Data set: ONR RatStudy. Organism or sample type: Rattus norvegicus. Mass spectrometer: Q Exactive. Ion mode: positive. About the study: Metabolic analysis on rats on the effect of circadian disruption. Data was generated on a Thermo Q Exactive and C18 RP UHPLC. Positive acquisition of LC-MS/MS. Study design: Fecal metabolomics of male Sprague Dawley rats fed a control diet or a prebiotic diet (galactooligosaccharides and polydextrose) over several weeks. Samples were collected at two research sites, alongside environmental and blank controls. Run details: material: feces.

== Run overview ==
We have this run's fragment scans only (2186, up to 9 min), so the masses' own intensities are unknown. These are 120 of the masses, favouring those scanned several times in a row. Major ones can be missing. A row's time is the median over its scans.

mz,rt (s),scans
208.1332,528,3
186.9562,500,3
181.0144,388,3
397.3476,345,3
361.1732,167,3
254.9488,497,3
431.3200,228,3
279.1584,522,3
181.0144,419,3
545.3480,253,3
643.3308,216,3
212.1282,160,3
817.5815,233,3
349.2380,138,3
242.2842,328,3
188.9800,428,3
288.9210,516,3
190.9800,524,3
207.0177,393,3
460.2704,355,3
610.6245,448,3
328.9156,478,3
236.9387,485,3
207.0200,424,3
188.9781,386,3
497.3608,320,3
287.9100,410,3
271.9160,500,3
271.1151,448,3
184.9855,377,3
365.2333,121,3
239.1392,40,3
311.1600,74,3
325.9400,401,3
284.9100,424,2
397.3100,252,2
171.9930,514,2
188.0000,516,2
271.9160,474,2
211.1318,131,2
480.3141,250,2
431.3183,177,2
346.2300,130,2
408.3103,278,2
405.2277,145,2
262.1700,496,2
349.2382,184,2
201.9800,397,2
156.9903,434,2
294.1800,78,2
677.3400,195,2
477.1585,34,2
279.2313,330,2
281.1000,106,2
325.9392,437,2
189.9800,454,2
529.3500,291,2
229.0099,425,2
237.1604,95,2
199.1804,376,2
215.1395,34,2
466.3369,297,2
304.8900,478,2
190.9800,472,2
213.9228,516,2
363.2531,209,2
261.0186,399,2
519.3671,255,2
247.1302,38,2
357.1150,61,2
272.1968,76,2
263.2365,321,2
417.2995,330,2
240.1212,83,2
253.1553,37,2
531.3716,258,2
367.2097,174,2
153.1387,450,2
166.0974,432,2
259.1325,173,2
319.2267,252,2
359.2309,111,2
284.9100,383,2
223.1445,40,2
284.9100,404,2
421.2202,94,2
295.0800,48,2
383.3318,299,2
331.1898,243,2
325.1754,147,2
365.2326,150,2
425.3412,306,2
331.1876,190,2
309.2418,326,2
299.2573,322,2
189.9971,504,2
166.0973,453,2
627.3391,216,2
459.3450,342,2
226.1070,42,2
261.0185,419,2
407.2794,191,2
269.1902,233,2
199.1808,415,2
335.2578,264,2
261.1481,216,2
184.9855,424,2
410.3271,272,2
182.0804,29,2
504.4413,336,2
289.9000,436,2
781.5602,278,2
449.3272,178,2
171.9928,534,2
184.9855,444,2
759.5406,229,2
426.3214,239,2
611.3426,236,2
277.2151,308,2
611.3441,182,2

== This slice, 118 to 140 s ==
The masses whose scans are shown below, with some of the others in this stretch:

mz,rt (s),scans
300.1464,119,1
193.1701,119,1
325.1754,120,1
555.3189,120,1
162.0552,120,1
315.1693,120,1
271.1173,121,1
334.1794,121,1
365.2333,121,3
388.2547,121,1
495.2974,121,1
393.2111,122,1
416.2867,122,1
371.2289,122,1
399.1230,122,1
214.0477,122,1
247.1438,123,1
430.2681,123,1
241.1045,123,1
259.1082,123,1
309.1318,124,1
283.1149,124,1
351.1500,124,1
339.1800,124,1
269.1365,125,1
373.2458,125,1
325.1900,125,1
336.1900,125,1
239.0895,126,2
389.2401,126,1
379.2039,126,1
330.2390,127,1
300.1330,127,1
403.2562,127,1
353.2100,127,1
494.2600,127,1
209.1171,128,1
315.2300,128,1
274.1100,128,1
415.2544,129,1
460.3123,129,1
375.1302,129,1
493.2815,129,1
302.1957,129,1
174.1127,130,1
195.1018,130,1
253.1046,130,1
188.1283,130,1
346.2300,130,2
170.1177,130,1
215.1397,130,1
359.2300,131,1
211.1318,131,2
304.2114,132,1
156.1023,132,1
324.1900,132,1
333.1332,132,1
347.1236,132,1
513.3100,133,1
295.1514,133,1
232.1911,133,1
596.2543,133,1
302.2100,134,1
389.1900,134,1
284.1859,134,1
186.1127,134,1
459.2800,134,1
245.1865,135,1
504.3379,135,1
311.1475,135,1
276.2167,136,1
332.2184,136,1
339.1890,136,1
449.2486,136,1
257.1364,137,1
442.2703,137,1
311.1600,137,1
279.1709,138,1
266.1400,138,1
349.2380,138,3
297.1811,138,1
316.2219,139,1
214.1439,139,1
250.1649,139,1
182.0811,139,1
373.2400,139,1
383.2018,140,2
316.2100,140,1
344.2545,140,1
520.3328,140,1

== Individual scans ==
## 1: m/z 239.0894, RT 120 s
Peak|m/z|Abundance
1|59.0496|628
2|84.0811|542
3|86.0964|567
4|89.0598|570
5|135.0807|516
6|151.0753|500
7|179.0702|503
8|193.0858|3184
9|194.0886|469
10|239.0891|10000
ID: Low-mass fragments fit 89.0598 C4H9O2+, 86.0964 C5H12N+, 84.0811 C5H10N+, 59.0496 C3H7O+.

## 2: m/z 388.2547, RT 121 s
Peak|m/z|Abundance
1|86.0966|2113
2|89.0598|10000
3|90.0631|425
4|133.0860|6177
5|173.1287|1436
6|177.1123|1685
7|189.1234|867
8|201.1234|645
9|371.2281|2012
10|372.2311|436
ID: The ion is C16H38NO9+.
Peaks:
- 89.0598: C4H9O2+
- 133.0860: C6H13O3+
- 177.1123: C8H17O4+
- 371.2281: C16H35O9+

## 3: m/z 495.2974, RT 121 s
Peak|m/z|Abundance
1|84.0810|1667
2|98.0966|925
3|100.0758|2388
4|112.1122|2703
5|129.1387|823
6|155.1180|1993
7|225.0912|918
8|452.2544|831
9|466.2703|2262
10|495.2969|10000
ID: Ion C28H39N4O4+, likely [M+H]+ of C28H38N4O4; structure open. Likely class: Macrolactams.
Peaks:
- 84.0810: C5H10N+
- 98.0966: C6H12N+
- 100.0758: C5H10NO+
- 112.1122: C7H14N+
- 129.1387: C7H17N2+
- 155.1180: C8H15N2O+
- 225.0912: C15H13O2+
- 452.2544: C26H34N3O4+
- 466.2703: C27H36N3O4+
- 495.2969: precursor
Candidates for C28H38N4O4 [M+H]+, with the chance of each:
- O=C1CC2NCCCNCCCCN(CCCN1)C(=O)CCc1ccc(O)c(c1)Oc1ccc2cc1 (in silico), p=18%
- not listed, p=82%

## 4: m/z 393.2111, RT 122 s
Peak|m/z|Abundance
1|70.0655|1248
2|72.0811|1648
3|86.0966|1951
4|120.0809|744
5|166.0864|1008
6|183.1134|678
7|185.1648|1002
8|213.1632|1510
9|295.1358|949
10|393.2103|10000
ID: Best ion formula, uncertain: C17H30N4NaO5+. This spectrum alone may not be enough to confirm it.
Peaks:
- 70.0655: C4H8N+
- 72.0811: C4H10N+
- 86.0966: C5H12N+
- 120.0809: C8H10N+
- 166.0864: C9H12NO2+
- 185.1648: C10H21N2O+
- 295.1358: C11H20N4NaO4+
- 393.2103: precursor

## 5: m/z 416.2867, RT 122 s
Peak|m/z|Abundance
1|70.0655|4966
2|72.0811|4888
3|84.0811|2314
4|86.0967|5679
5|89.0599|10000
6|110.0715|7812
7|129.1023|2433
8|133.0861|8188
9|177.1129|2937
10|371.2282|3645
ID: Best ion formula, uncertain: C18H42NO9+. This scan alone may not settle the call.
Peaks:
- 89.0599: C4H9O2+
- 133.0861: C6H13O3+
- 177.1129: C8H17O4+
- 371.2282: C16H35O9+

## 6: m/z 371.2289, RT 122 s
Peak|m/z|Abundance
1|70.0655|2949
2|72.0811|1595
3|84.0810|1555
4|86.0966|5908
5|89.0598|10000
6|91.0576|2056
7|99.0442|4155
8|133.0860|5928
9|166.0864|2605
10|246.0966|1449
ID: Best ion formula, uncertain: C17H31N4O5+. This spectrum alone may not be enough to confirm it.
Peaks:
- 70.0655: C4H8N+
- 72.0811: C4H10N+
- 84.0810: C5H10N+
- 86.0966: C5H12N+
- 99.0442: C5H7O2+
- 166.0864: C9H12NO2+
- 246.0966: C8H14N4O5+•

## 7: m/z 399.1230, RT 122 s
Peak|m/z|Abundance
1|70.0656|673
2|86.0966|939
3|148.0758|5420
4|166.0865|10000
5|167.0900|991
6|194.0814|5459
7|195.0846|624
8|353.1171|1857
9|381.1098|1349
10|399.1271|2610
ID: Tentative formulas, best first: C17H23N2O7S+, score 0.29. Mass differences fit CH2O2 to 353.1171. Low-mass fragments fit 86.0966 C5H12N+, 70.0656 C4H8N+.

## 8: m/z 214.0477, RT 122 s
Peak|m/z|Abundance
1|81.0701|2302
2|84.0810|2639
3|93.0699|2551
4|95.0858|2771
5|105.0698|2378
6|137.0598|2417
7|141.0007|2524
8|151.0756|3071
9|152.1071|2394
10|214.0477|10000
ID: Best ion formula, uncertain: C10H9NNaO3+. This scan alone may not settle the call. Some main peaks are unassigned, so the spectrum may be mixed.

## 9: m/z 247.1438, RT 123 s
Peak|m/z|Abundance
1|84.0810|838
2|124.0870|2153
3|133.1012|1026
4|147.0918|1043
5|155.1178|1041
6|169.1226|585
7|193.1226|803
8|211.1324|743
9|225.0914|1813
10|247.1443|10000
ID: The ion is C14H19N2O2+. This scan alone may not settle the call.
Peaks:
- 84.0810: C5H10N+
- 133.1012: C10H13+
- 147.0918: C9H11N2+
- 155.1178: C8H15N2O+
- 169.1226: C10H17O2+
- 193.1226: C12H17O2+
- 247.1443: precursor

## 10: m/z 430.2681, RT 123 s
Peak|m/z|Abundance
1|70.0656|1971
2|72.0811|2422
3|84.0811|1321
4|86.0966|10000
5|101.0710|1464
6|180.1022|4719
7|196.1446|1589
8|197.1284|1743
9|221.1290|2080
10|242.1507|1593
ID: Best ion formula, uncertain: C19H36N5O6+. This scan alone may not settle the call.
Peaks:
- 70.0656: C4H8N+
- 72.0811: C4H10N+
- 84.0811: C5H10N+
- 86.0966: C5H12N+
- 101.0710: C4H9N2O+
- 180.1022: C10H14NO2+
- 196.1446: C10H18N3O+
- 197.1284: C10H17N2O2+
- 221.1290: C12H17N2O2+
- 242.1507: C11H20N3O3+

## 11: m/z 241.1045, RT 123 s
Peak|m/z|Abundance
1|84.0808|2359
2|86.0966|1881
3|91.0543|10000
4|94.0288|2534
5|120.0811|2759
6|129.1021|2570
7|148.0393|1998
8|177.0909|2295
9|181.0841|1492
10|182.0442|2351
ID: Mass differences fit C2H4O2 to 181.0841. Low-mass fragments fit 120.0811 C8H10N+, 91.0543 C7H7+, 86.0966 C5H12N+, 84.0808 C5H10N+.

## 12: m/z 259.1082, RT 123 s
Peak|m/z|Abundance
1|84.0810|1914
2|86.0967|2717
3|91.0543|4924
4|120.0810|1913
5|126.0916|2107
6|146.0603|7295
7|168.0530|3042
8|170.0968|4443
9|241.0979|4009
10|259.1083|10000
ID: Ion C14H15N2O3+, likely [M+H]+ of C14H14N2O3; structure open.
Peaks:
- 84.0810: C5H10N+
- 91.0543: C7H7+
- 120.0810: C8H10N+
- 146.0603: C9H8NO+
- 168.0530: C7H8N2O3+•
- 170.0968: C12H12N+
- 241.0979: C14H13N2O2+
- 259.1083: precursor

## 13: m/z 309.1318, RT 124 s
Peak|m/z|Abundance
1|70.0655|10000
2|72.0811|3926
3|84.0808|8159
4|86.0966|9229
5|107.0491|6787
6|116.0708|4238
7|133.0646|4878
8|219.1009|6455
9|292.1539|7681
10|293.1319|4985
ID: Low-mass fragments fit 116.0708 C5H10NO2+, 86.0966 C5H12N+, 84.0808 C5H10N+, 72.0811 C4H10N+, 70.0655 C4H8N+.

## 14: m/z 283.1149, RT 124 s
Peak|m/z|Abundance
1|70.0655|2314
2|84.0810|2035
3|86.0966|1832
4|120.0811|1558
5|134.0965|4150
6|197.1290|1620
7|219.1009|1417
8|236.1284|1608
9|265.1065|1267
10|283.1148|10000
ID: Low-mass fragments fit 134.0965 C9H12N+, 120.0811 C8H10N+, 86.0966 C5H12N+, 84.0810 C5H10N+, 70.0655 C4H8N+.

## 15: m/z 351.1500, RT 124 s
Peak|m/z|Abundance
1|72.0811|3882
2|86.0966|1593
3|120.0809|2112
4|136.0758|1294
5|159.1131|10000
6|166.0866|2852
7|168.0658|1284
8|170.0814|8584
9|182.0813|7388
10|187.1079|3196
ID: Tentative formulas, best first: C12H23N4O8+, score 0.13. Low-mass fragments fit 120.0809 C8H10N+, 86.0966 C5H12N+, 72.0811 C4H10N+.

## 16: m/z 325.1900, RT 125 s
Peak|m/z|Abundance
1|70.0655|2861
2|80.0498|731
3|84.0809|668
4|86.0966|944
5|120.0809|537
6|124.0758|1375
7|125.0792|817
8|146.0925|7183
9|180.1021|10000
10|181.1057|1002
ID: Tentative formulas, best first: C12H29N4O4S+, score 0.08. Low-mass fragments fit 120.0809 C8H10N+, 86.0966 C5H12N+, 84.0809 C5H10N+, 80.0498 C5H6N+, 70.0655 C4H8N+.

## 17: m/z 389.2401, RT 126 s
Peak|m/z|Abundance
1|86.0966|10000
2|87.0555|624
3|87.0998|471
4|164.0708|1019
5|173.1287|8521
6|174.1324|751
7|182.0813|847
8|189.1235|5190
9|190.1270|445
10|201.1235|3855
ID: Ion C17H33N4O6+, likely [M+H]+ of C17H32N4O6; structure open.
Peaks:
- 86.0966: C5H12N+
- 87.0555: C3H7N2O+
- 164.0708: C9H10NO2+
- 173.1287: C8H17N2O2+
- 182.0813: C9H12NO3+
- 189.1235: C8H17N2O3+
- 201.1235: C9H17N2O3+
Candidates for C17H32N4O6 [M+H]+, with the chance of each:
- CC(C)CC(NC(=O)C(N)CO)C(=O)NC(CC(C)C)C(=O)NCC(=O)O (in silico), p=12%
- CCC(C)C(NC(=O)C(N)CO)C(=O)NC(CC(C)C)C(=O)NCC(=O)O (in silico), p=3%
- not listed, p=85%

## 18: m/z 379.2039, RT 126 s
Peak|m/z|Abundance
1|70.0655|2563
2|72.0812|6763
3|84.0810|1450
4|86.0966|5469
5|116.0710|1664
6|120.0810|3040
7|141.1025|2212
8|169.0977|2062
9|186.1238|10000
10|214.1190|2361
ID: Tentative formulas, best first: C20H31N2O3S+, score 0.13. Low-mass fragments fit 120.0810 C8H10N+, 116.0710 C5H10NO2+, 86.0966 C5H12N+, 84.0810 C5H10N+, 72.0812 C4H10N+, 70.0655 C4H8N+.

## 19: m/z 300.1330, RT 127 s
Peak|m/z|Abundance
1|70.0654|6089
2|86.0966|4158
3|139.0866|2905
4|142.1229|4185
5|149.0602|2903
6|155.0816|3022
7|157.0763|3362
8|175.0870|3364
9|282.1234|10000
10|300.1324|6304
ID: Ion C16H18N3O3+, likely [M+H]+ of C16H17N3O3; structure open.
Peaks:
- 70.0654: C4H8N+
- 86.0966: C5H12N+
- 139.0866: C7H11N2O+
- 149.0602: C9H9O2+
- 155.0816: C7H11N2O2+
- 157.0763: C10H9N2+
- 175.0870: C10H11N2O+
- 282.1234: C16H16N3O2+
- 300.1324: precursor
Candidates for C16H17N3O3 [M+H]+, with the chance of each:
- O=C1C2CC3(O)c4ccccc4NC3N2C(=O)C2CCCN12, p=36%
- not listed, p=64%

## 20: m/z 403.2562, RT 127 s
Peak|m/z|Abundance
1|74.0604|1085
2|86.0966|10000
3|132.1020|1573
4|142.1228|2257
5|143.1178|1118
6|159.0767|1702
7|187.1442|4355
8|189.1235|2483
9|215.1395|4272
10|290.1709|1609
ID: Ion C18H35N4O6+, likely [M+H]+ of C18H34N4O6; structure open.
Peaks:
- 74.0604: C3H8NO+
- 86.0966: C5H12N+
- 132.1020: C6H14NO2+
- 142.1228: C8H16NO+
- 143.1178: C7H15N2O+
- 159.0767: C6H11N2O3+
- 187.1442: C9H19N2O2+
- 189.1235: C8H17N2O3+
- 215.1395: C10H19N2O3+
- 290.1709: C12H24N3O5+

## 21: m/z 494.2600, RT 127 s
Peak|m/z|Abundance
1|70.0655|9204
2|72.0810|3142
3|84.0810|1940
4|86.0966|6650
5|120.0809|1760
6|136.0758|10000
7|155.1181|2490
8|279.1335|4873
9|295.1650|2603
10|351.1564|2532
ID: Low-mass fragments fit 120.0809 C8H10N+, 86.0966 C5H12N+, 84.0810 C5H10N+, 72.0810 C4H10N+, 70.0655 C4H8N+.

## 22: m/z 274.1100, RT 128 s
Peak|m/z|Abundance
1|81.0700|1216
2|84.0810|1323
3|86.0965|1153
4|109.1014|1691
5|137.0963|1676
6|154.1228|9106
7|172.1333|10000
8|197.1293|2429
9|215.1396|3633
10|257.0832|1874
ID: Mass differences fit NH3 to 257.0832. Low-mass fragments fit 109.1014 C8H13+, 86.0965 C5H12N+, 84.0810 C5H10N+, 81.0700 C6H9+.

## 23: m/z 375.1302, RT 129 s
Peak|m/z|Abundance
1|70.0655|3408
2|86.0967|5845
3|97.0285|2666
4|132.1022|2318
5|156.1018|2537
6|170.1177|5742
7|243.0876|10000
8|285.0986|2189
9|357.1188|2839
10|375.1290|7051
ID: Best ion formula, uncertain: C17H19N4O6+.
Peaks:
- 70.0655: C4H8N+
- 86.0967: C5H12N+
- 97.0285: C5H5O2+
- 156.1018: C8H14NO2+
- 243.0876: C12H11N4O2+
- 285.0986: C14H13N4O3+
- 357.1188: C17H17N4O5+
- 375.1290: precursor
Candidates for C17H18N4O6 [M+H]+, with the chance of each:
- Vitamin B2 aldehyde, Cc1cc2nc3c(=O)[nH]c(=O)nc-3n(CC(O)C(O)C(O)C=O)c2cc1C, p=26%
- Cc1cc2nc3c(=O)[nH]c(=O)nc-3n(CC3OC(O)C(O)C3O)c2cc1C, p=4%
- not listed, p=70%

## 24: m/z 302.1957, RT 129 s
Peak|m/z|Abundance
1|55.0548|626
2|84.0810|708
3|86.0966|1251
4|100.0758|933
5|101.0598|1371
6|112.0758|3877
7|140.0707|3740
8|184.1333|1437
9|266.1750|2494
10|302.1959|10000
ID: Ion C15H28NO5+, likely [M+H]+ of C15H27NO5; structure open.
Peaks:
- 55.0548: C4H7+
- 84.0810: C5H10N+
- 86.0966: C5H12N+
- 100.0758: C5H10NO+
- 101.0598: C5H9O2+
- 112.0758: C6H10NO+
- 140.0707: C7H10NO2+
- 184.1333: C10H18NO2+
- 266.1750: C15H24NO3+
- 302.1959: precursor

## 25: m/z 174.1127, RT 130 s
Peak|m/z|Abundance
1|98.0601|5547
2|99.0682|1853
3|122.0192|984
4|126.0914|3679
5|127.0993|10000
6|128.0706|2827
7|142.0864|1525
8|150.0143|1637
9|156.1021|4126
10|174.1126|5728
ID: Ion C8H16NO3+, likely [M+H]+ of C8H15NO3; structure open.
Peaks:
- 98.0601: C5H8NO+
- 126.0914: C7H12NO+
- 128.0706: C6H10NO2+
- 142.0864: C7H12NO2+
- 156.1021: C8H14NO2+
- 174.1126: precursor

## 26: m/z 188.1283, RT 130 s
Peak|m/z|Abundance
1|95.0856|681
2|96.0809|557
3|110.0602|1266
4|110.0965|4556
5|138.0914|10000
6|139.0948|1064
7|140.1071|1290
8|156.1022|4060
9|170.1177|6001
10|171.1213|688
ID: The ion is C9H18NO3+.
Peaks:
- 95.0856: C7H11+
- 96.0809: C6H10N+
- 110.0602: C6H8NO+
- 110.0965: C7H12N+
- 138.0914: C8H12NO+
- 140.1071: C8H14NO+
- 156.1022: C8H14NO2+
- 170.1177: C9H16NO2+

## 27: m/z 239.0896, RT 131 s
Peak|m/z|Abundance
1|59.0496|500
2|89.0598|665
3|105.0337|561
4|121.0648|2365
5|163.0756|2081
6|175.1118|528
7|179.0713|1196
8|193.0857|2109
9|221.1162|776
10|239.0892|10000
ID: Low-mass fragments fit 89.0598 C4H9O2+, 59.0496 C3H7O+.

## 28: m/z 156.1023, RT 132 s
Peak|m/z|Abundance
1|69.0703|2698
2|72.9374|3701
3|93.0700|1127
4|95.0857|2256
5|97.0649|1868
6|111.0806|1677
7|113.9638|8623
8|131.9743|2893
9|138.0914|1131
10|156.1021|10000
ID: Appears at about the same time as scan 25, and together they fit one molecule, C8H15NO3, as [M+H]+ there and [M+H-H2O]+ here. That would make the ion C8H14NO2+.

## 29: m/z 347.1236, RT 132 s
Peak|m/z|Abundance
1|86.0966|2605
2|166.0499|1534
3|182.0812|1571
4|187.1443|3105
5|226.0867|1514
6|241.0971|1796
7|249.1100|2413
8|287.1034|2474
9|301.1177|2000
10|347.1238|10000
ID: Best ion formula, uncertain: C17H19N2O6+.
Peaks:
- 86.0966: C5H12N+
- 166.0499: C8H8NO3+
- 182.0812: C9H12NO3+
- 226.0867: C14H12NO2+
- 241.0971: C14H13N2O2+
- 287.1034: C15H15N2O4+
- 301.1177: C16H17N2O4+
- 347.1238: precursor

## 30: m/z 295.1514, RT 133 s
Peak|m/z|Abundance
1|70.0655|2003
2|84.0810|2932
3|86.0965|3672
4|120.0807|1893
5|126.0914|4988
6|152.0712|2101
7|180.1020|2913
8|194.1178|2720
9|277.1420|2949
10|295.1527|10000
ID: Mass differences fit H2O to 277.1420. Low-mass fragments fit 120.0807 C8H10N+, 86.0965 C5H12N+, 84.0810 C5H10N+, 70.0655 C4H8N+.

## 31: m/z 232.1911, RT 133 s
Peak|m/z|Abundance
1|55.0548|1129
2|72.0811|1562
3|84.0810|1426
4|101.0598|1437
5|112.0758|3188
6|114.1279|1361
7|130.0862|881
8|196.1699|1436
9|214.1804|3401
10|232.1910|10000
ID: Ion C12H26NO3+, likely [M+H]+ of C12H25NO3; structure open.
Peaks:
- 55.0548: C4H7+
- 72.0811: C4H10N+
- 84.0810: C5H10N+
- 101.0598: C5H9O2+
- 112.0758: C6H10NO+
- 114.1279: C7H16N+
- 130.0862: C6H12NO2+
- 196.1699: C12H22NO+
- 214.1804: C12H24NO2+
- 232.1910: precursor

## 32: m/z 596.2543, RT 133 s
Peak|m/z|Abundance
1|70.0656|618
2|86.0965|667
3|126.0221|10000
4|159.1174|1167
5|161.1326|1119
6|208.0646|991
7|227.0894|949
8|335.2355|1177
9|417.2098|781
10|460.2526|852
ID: Ion C26H46NO10S2+, likely [M+H]+ of C26H45NO10S2; structure open.
Peaks:
- 70.0656: C4H8N+
- 86.0965: C5H12N+
- 126.0221: C2H8NO3S+
- 159.1174: C12H15+
- 161.1326: C12H17+
- 208.0646: C7H14NO4S+
- 227.0894: C15H15S+
- 335.2355: C24H31O+

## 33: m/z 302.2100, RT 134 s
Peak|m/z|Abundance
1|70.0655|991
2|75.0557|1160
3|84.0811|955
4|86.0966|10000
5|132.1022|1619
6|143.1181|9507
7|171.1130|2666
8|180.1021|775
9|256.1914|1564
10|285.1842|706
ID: Ion C14H28N3O4+, likely [M+H]+ of C14H27N3O4; structure open.
Peaks:
- 70.0655: C4H8N+
- 75.0557: C2H7N2O+
- 84.0811: C5H10N+
- 86.0966: C5H12N+
- 132.1022: C6H14NO2+
- 143.1181: C7H15N2O+
- 171.1130: C8H15N2O2+
Candidates for C14H27N3O4 [M+H]+, with the chance of each:
- Gly-Ile-Ile, CCC(C)C(NC(=O)C(NC(=O)CN)C(C)CC)C(=O)O, p=17%
- Gly-Leu-Ile, CCC(C)C(NC(=O)C(CC(C)C)NC(=O)CN)C(=O)O, p=5%
- Gly-Ile-Leu, CCC(C)C(NC(=O)CN)C(=O)NC(CC(C)C)C(=O)O, p=4%
- not listed, p=74%

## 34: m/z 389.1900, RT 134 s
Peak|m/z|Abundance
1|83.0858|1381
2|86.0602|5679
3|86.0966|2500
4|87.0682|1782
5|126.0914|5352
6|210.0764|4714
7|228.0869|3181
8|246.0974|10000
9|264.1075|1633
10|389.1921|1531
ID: Low-mass fragments fit 86.0966 C5H12N+, 86.0602 C4H8NO+, 83.0858 C6H11+.

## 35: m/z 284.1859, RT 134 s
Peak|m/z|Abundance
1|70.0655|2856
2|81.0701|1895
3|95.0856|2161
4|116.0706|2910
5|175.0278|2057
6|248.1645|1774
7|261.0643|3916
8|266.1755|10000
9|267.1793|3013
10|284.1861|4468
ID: Comes out with scan 24, and the two masses fit one molecule, C15H27NO5, as [M+H]+ there and [M+H-H2O]+ here. That would make the ion C15H26NO4+.
Peaks:
- 70.0655: C4H8N+
- 81.0701: C6H9+
- 95.0856: C7H11+
- 116.0706: C5H10NO2+
- 248.1645: C15H22NO2+
- 266.1755: C15H24NO3+
- 284.1861: precursor

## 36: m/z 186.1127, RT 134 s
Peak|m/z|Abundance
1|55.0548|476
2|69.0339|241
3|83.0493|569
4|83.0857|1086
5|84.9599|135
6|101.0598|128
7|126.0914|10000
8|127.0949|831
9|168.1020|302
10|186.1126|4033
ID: Ion C9H16NO3+, likely [M+H]+ of C9H15NO3; structure open.
Peaks:
- 55.0548: C4H7+
- 83.0493: C5H7O+
- 83.0857: C6H11+
- 126.0914: C7H12NO+
- 186.1126: precursor

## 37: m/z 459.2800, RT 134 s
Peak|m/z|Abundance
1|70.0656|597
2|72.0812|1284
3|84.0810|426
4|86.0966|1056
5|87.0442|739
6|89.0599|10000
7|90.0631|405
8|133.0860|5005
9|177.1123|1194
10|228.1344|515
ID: Low-mass fragments fit 89.0599 C4H9O2+, 87.0442 C4H7O2+, 86.0966 C5H12N+, 72.0812 C4H10N+, 70.0656 C4H8N+.

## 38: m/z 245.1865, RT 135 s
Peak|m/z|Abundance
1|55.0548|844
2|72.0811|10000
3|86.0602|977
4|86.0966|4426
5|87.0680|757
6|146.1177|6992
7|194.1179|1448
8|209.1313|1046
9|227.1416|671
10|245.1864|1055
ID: Ion C12H25N2O3+, likely [M+H]+ of C12H24N2O3; structure open.
Peaks:
- 55.0548: C4H7+
- 72.0811: C4H10N+
- 86.0602: C4H8NO+
- 86.0966: C5H12N+
- 146.1177: C7H16NO2+
- 245.1864: precursor

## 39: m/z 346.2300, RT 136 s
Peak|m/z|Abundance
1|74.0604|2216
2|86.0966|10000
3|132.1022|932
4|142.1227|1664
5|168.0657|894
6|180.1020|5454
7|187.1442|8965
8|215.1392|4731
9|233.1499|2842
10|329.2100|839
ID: Low-mass fragments fit 86.0966 C5H12N+, 74.0604 C3H8NO+.

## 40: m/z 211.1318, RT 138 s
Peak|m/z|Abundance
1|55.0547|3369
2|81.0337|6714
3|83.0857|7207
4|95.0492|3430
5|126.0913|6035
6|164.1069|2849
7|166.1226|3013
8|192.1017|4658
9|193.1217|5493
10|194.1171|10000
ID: Ion C12H19O3+, likely [M+H]+ of C12H18O3; structure open.
Peaks:
- 55.0547: C4H7+
- 81.0337: C5H5O+
- 83.0857: C6H11+
- 95.0492: C6H7O+
- 193.1217: C12H17O2+
Candidates for C12H18O3 [M+H]+, with the chance of each:
- 2-furan-octanoic acid, O=C(O)CCCCCCCc1ccco1, p=47%
- not listed, p=53%

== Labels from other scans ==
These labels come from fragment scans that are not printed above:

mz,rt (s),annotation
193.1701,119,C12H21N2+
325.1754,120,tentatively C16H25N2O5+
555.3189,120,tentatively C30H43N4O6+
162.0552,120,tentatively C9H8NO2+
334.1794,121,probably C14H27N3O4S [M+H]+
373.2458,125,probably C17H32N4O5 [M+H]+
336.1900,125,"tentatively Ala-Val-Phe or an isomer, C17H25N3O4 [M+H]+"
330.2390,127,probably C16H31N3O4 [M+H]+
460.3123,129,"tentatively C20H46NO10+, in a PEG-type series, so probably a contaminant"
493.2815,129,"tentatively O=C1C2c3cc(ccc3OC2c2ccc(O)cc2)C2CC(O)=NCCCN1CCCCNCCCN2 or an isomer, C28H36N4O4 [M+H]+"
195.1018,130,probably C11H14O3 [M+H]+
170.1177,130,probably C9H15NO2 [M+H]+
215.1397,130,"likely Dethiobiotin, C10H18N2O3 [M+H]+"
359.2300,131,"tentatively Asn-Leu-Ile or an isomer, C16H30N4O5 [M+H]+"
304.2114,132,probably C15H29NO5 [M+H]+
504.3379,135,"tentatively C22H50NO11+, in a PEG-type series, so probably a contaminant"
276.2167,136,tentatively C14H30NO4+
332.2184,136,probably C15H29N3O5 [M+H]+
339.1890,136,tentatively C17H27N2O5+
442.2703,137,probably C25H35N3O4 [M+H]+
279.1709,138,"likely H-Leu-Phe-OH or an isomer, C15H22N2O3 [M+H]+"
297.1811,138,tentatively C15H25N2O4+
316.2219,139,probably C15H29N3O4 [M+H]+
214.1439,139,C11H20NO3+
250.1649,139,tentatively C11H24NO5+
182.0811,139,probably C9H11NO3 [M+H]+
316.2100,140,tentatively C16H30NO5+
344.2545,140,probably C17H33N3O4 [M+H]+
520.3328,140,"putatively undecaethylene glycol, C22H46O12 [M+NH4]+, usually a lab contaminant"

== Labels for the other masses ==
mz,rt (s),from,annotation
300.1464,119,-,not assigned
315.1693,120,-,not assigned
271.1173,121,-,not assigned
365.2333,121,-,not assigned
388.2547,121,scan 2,C16H38NO9+
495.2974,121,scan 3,probably C28H38N4O4 [M+H]+
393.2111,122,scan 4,tentatively C17H30N4NaO5+
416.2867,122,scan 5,"tentatively C18H42NO9+, in a PEG-type series, so probably a contaminant"
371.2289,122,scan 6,tentatively C17H31N4O5+
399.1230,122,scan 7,not assigned
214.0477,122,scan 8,tentatively C10H9NNaO3+ (the spectrum may be mixed)
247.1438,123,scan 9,probably C14H19N2O2+
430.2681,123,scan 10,tentatively C19H36N5O6+
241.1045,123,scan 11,not assigned
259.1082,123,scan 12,probably C14H14N2O3 [M+H]+
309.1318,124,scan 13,not assigned
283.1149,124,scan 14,not assigned
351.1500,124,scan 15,not assigned
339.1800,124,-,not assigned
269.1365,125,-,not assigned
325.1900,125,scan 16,not assigned
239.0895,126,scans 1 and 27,not assigned
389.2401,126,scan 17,probably C17H32N4O6 [M+H]+
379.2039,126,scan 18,not assigned
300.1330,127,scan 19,probably C16H17N3O3 [M+H]+
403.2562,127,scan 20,probably C18H34N4O6 [M+H]+
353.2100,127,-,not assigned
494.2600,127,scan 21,not assigned
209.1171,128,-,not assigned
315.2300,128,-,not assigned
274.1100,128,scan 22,not assigned
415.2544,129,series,"probably a PEG-type polymer or detergent, in a series with steps of C2H4O"
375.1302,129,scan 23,tentatively C17H19N4O6+
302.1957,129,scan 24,probably C15H27NO5 [M+H]+
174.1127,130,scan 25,probably C8H15NO3 [M+H]+
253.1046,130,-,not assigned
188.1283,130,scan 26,C9H18NO3+
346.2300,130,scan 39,not assigned
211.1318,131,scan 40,probably C12H18O3 [M+H]+
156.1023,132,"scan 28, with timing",probably [M+H-H2O]+ of the molecule that gives 174.1127 (C8H15NO3)
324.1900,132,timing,probably [M+Na]+ of the molecule that gives 302.2100 (C14H27N3O4)
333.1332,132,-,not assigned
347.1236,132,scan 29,tentatively C17H19N2O6+
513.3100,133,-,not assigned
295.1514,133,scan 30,not assigned
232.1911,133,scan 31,probably C12H25NO3 [M+H]+
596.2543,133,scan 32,probably C26H45NO10S2 [M+H]+
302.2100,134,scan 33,probably C14H27N3O4 [M+H]+
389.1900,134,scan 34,not assigned
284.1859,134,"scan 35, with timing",probably [M+H-H2O]+ of the molecule that gives 302.1957 (C15H27NO5)
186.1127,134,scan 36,probably C9H15NO3 [M+H]+
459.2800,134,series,"probably a PEG-type polymer or detergent, in a series with steps of C2H4O"
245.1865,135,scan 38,probably C12H24N2O3 [M+H]+
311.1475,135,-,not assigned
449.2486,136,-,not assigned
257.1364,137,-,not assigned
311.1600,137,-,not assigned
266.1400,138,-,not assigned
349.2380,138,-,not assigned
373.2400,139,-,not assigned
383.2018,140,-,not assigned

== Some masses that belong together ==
- At 129 s, 2 masses probably come from one molecule, C15H27NO5: 302.1957 [M+H]+ and 284.1859 [M+H-H2O]+.
- At 130 s, 2 masses probably come from one molecule, C8H15NO3: 174.1127 [M+H]+ and 156.1023 [M+H-H2O]+.
- At 134 s, 2 masses probably come from one molecule, C14H27N3O4: 302.2100 [M+H]+ and 324.1900 [M+Na]+.